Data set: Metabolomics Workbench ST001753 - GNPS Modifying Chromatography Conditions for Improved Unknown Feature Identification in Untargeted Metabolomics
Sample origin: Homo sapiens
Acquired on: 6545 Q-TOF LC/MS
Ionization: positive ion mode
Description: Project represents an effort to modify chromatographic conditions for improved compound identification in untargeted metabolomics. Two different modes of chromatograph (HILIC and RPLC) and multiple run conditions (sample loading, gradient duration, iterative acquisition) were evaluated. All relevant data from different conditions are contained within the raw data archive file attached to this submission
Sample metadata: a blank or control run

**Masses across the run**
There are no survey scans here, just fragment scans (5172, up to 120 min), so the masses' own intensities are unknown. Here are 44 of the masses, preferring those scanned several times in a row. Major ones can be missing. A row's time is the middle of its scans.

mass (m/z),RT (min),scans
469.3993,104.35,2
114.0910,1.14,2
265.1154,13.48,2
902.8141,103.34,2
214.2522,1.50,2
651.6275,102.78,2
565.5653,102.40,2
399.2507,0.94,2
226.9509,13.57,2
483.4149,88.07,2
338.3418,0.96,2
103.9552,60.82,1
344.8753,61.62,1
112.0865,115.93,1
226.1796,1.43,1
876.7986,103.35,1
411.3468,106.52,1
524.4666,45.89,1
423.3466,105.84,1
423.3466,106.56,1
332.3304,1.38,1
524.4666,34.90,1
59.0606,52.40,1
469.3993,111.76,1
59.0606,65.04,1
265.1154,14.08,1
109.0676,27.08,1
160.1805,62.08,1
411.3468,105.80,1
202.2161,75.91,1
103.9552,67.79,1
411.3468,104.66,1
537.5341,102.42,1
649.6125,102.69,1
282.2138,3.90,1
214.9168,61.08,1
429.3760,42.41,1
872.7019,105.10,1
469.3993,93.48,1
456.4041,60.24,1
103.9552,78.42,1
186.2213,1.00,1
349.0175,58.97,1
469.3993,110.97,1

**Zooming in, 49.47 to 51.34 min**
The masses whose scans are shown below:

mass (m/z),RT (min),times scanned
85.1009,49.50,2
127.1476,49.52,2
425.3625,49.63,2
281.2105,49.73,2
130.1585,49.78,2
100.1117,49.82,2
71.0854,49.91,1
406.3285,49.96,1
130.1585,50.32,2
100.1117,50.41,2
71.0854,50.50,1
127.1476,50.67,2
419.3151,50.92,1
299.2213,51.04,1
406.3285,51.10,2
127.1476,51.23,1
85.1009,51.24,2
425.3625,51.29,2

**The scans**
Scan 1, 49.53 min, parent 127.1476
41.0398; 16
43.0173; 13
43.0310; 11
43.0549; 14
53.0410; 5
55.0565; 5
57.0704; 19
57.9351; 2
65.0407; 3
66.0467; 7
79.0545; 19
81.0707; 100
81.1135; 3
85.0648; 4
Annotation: Best ion formula, uncertain: C9H19+. The call may need more than this one scan. Some main peaks are unassigned, so the spectrum may be mixed.

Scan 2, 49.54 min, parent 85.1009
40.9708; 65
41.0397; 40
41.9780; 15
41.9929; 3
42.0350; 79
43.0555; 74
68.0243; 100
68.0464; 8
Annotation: Ion formula C6H13+; adduct and structure open. A better scan would help confirm this. Some main peaks are unassigned, so the spectrum may be mixed.

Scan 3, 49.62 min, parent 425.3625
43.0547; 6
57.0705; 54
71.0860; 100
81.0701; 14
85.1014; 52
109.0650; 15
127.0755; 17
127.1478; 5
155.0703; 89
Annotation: Neutral formula C26H48O4 ([M+H]+); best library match DINCH, SMILES C(CCCCC(C)C)COC(=O)C1CCCCC1C(=O)OCCCCCCC(C)C.
Assigned peaks: m/z 57.0705 C4H9+ (piece *CC(C)C); m/z 71.0860 C5H11+ (piece *CCC(C)C); m/z 81.0701 C6H9+; m/z 85.1014 C6H13+ (piece *CCCC(C)C); m/z 109.0650 C7H9O+; m/z 127.0755 C7H11O2+; m/z 127.1478 C9H19+ (piece *CCCCCCC(C)C); m/z 155.0703 C8H11O3+

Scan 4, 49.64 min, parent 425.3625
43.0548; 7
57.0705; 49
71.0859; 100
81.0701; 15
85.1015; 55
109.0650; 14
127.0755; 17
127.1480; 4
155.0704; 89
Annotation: DINCH, C26H48O4, [M+H]+, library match (level 2). SMILES CC(C)CCCCCCOC(=O)C1CCCCC1C(=O)OCCCCCCC(C)C.
Assigned peaks: m/z 57.0705 C4H9+ (piece *CC(C)C); m/z 71.0859 C5H11+ (piece *CCC(C)C); m/z 81.0701 C6H9+; m/z 85.1015 C6H13+ (piece *CCCC(C)C); m/z 109.0650 C7H9O+; m/z 127.0755 C7H11O2+; m/z 127.1480 C9H19+ (piece *CCCCCCC(C)C); m/z 155.0704 C8H11O3+

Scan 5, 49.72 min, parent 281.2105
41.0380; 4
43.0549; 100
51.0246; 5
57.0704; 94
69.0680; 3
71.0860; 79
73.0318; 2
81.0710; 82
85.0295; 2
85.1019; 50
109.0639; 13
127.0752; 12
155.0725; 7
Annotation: Ion formula C17H29O3+; adduct and structure open.
Assigned peaks: m/z 41.0380 C3H5+; m/z 43.0549 C3H7+; m/z 57.0704 C4H9+; m/z 71.0860 C5H11+; m/z 81.0710 C6H9+; m/z 85.1019 C6H13+; m/z 109.0639 C7H9O+; m/z 127.0752 C7H11O2+

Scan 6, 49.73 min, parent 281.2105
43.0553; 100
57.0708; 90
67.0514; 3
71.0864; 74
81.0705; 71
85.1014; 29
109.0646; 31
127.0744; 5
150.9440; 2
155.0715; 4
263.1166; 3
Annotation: Ion formula C17H29O3+; adduct and structure open.
Assigned peaks: m/z 43.0553 C3H7+; m/z 57.0708 C4H9+; m/z 71.0864 C5H11+; m/z 81.0705 C6H9+; m/z 85.1014 C6H13+; m/z 109.0646 C7H9O+; m/z 127.0744 C7H11O2+

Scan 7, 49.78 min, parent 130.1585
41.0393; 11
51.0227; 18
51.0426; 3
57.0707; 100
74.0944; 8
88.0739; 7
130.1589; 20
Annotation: Ion formula C8H20N+; adduct and structure open. Likely class: Organonitrogen compounds.
Assigned peaks: m/z 41.0393 C3H5+; m/z 57.0707 C4H9+ (C4H11N lost); m/z 130.1589 C8H20N+ precursor

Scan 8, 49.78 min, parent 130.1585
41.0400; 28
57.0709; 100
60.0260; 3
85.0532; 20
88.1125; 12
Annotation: Ion formula C8H20N+; adduct and structure open.
Assigned peaks: m/z 57.0709 C4H9+ (C4H11N lost); m/z 88.1125 C5H14N+ (C3H6 lost)

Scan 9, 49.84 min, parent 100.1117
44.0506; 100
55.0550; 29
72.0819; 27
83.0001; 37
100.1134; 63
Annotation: C6H14N+; most likely C6H13N as [M+H]+. No structure assigned.
Chance of each structure for C6H13N [M+H]+: 1,2,3-trimethylcyclopropan-1-amine, CC1C(C)C1(C)N 0.26; Hexamethyleneimine, C1CCCNCC1 0.19; N-ethylbut-3-en-2-amine, C=CC(C)NCC 0.13; not listed 0.42
Assigned peaks: m/z 44.0506 C2H6N+ (C4H8 lost); m/z 55.0550 C4H7+ (C2H7N lost); m/z 72.0819 C4H10N+ (C2H4 lost)

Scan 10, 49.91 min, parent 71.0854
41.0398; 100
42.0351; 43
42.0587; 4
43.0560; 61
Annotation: Ion formula C5H11+; adduct and structure open. May be an in-source fragment.

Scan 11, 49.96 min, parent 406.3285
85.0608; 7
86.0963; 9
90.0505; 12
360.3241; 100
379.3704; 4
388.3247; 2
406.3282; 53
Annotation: Neutral losses: CH2O2 to 360.3241. Candidate ion formulas, none certain: C25H44NO3+, score 0.58. The first would be C25H43NO3 as [M+H]+. If C25H44NO3+: peaks explained: 360.3241 C24H42NO+, 86.0963 C5H12N+.

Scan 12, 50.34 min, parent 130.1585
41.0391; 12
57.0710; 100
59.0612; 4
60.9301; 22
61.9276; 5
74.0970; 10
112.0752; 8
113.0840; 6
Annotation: Ion formula C8H20N+; adduct and structure open. Likely class: Organonitrogen compounds. A better scan would help confirm this.
Assigned peaks: m/z 41.0391 C3H5+; m/z 57.0710 C4H9+ (C4H11N lost); m/z 74.0970 C4H12N+ (C4H8 lost)

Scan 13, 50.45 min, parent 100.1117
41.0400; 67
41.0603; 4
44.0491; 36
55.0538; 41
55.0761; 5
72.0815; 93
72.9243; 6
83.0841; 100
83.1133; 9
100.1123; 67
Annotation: C6H14N+; most likely C6H13N as [M+H]+. No structure assigned. A better scan would help confirm this.
Assigned peaks: m/z 44.0491 C2H6N+ (C4H8 lost); m/z 55.0538 C4H7+ (C2H7N lost); m/z 72.0815 C4H10N+ (C2H4 lost); m/z 100.1123 C6H14N+ precursor

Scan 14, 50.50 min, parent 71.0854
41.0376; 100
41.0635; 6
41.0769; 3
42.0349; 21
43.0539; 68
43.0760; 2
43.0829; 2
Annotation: Ion formula C5H11+; adduct and structure open.
Assigned peaks: m/z 41.0376 C3H5+ (C2H6 lost); m/z 43.0539 C3H7+ (C2H4 lost)

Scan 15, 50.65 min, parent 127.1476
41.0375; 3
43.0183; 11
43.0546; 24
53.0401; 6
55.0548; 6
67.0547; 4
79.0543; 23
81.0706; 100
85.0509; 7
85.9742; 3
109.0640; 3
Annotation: Ion formula C9H19+; adduct and structure open. Some main peaks are unassigned, so the spectrum may be mixed.

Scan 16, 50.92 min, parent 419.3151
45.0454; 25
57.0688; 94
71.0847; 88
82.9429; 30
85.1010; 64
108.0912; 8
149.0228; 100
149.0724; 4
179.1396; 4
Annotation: Low-mass fragments fit 85.1010 C6H13+, 71.0847 C5H11+, 57.0688 C4H9+. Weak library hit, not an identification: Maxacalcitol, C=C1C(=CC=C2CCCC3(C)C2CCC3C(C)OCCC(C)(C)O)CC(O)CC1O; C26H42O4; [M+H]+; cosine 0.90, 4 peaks.

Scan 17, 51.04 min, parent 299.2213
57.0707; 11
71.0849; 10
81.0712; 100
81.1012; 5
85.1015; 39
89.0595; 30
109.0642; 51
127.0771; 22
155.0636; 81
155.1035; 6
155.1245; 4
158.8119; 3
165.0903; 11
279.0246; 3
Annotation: Best ion formula, uncertain: C17H31O4+.

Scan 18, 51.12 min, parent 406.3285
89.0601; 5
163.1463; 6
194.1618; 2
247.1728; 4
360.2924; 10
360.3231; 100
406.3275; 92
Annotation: Neutral losses: CH2O2 to 360.3231. Low-mass fragments fit 89.0601 C4H9O2+.

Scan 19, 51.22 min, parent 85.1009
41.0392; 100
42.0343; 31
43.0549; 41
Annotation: Ion formula C6H13+; adduct and structure open.
Chance of each structure for C6H12 [M+H]+: 4-Methyl-1-pentene, C=CCC(C)C 0.15; not listed 0.85
Assigned peaks: m/z 41.0392 C3H5+ (C3H8 lost); m/z 43.0549 C3H7+ (C3H6 lost)

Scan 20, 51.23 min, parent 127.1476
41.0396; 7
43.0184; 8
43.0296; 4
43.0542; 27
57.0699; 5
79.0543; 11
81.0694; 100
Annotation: Ion formula C9H19+; adduct and structure open. Some main peaks are unassigned, so the spectrum may be mixed.

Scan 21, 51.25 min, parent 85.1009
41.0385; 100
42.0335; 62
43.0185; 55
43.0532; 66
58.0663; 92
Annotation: Ion formula C6H13+; adduct and structure open. Some main peaks are unassigned, so the spectrum may be mixed.

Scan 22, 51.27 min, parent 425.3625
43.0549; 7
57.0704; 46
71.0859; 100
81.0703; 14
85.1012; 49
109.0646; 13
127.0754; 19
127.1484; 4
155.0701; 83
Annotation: C26H48O4, seen as [M+H]+. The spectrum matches DINCH, CC(C)CCCCCCOC(=O)C1CCCCC1C(=O)OCCCCCCC(C)C (MSI level 2). Isomers are not excluded.
Assigned peaks: m/z 57.0704 C4H9+ (piece *CC(C)C); m/z 71.0859 C5H11+ (piece *CCC(C)C); m/z 81.0703 C6H9+; m/z 85.1012 C6H13+ (piece *CCCC(C)C); m/z 109.0646 C7H9O+; m/z 127.0754 C7H11O2+; m/z 127.1484 C9H19+ (piece *CCCCCCC(C)C); m/z 155.0701 C8H11O3+

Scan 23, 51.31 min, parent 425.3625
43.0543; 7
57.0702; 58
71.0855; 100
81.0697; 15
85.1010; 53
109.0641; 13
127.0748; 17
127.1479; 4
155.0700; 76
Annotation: Level 2: DINCH | C26H48O4 | [M+H]+ | CC(C)CCCCCCOC(=O)C1CCCCC1C(=O)OCCCCCCC(C)C.
Assigned peaks: m/z 57.0702 C4H9+ (piece *CC(C)C); m/z 71.0855 C5H11+ (piece *CCC(C)C); m/z 81.0697 C6H9+; m/z 85.1010 C6H13+ (piece *CCCC(C)C); m/z 109.0641 C7H9O+; m/z 127.0748 C7H11O2+; m/z 127.1479 C9H19+ (piece *CCCCCCC(C)C); m/z 155.0700 C8H11O3+

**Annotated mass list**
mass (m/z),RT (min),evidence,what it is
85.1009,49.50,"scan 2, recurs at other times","probably C6H13+ (the spectrum may be mixed) (perhaps background, or a peak's tail)"
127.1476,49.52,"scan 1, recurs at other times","tentatively C9H19+ (the spectrum may be mixed) (perhaps background, or a peak's tail)"
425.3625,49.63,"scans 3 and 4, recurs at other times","putatively DINCH, C26H48O4 [M+H]+, usually a lab contaminant (perhaps background, or a peak's tail)"
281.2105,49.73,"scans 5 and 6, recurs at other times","C17H29O3+ (perhaps background, or a peak's tail)"
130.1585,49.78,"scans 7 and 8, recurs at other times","C8H20N+ (perhaps background, or a peak's tail)"
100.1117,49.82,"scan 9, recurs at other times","probably C6H13N [M+H]+ (perhaps background, or a peak's tail)"
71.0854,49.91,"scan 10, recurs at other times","probably C5H11+ (perhaps background, or a peak's tail)"
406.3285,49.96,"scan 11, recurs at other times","unassigned (perhaps background, or a peak's tail)"
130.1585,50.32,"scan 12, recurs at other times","probably C8H20N+ (perhaps background, or a peak's tail)"
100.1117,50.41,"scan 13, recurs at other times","probably C6H13N [M+H]+ (perhaps background, or a peak's tail)"
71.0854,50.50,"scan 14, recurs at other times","C5H11+ (perhaps background, or a peak's tail)"
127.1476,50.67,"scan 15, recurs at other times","probably C9H19+ (the spectrum may be mixed) (perhaps background, or a peak's tail)"
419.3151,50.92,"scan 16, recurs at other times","unassigned (perhaps background, or a peak's tail)"
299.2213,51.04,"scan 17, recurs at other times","tentatively C17H31O4+ (perhaps background, or a peak's tail)"
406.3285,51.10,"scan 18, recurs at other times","unassigned (perhaps background, or a peak's tail)"
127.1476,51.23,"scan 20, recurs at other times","probably C9H19+ (the spectrum may be mixed) (perhaps background, or a peak's tail)"
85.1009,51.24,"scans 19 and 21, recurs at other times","C6H13+ (perhaps background, or a peak's tail)"
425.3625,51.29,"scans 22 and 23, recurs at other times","putatively DINCH, C26H48O4 [M+H]+, usually a lab contaminant (perhaps background, or a peak's tail)"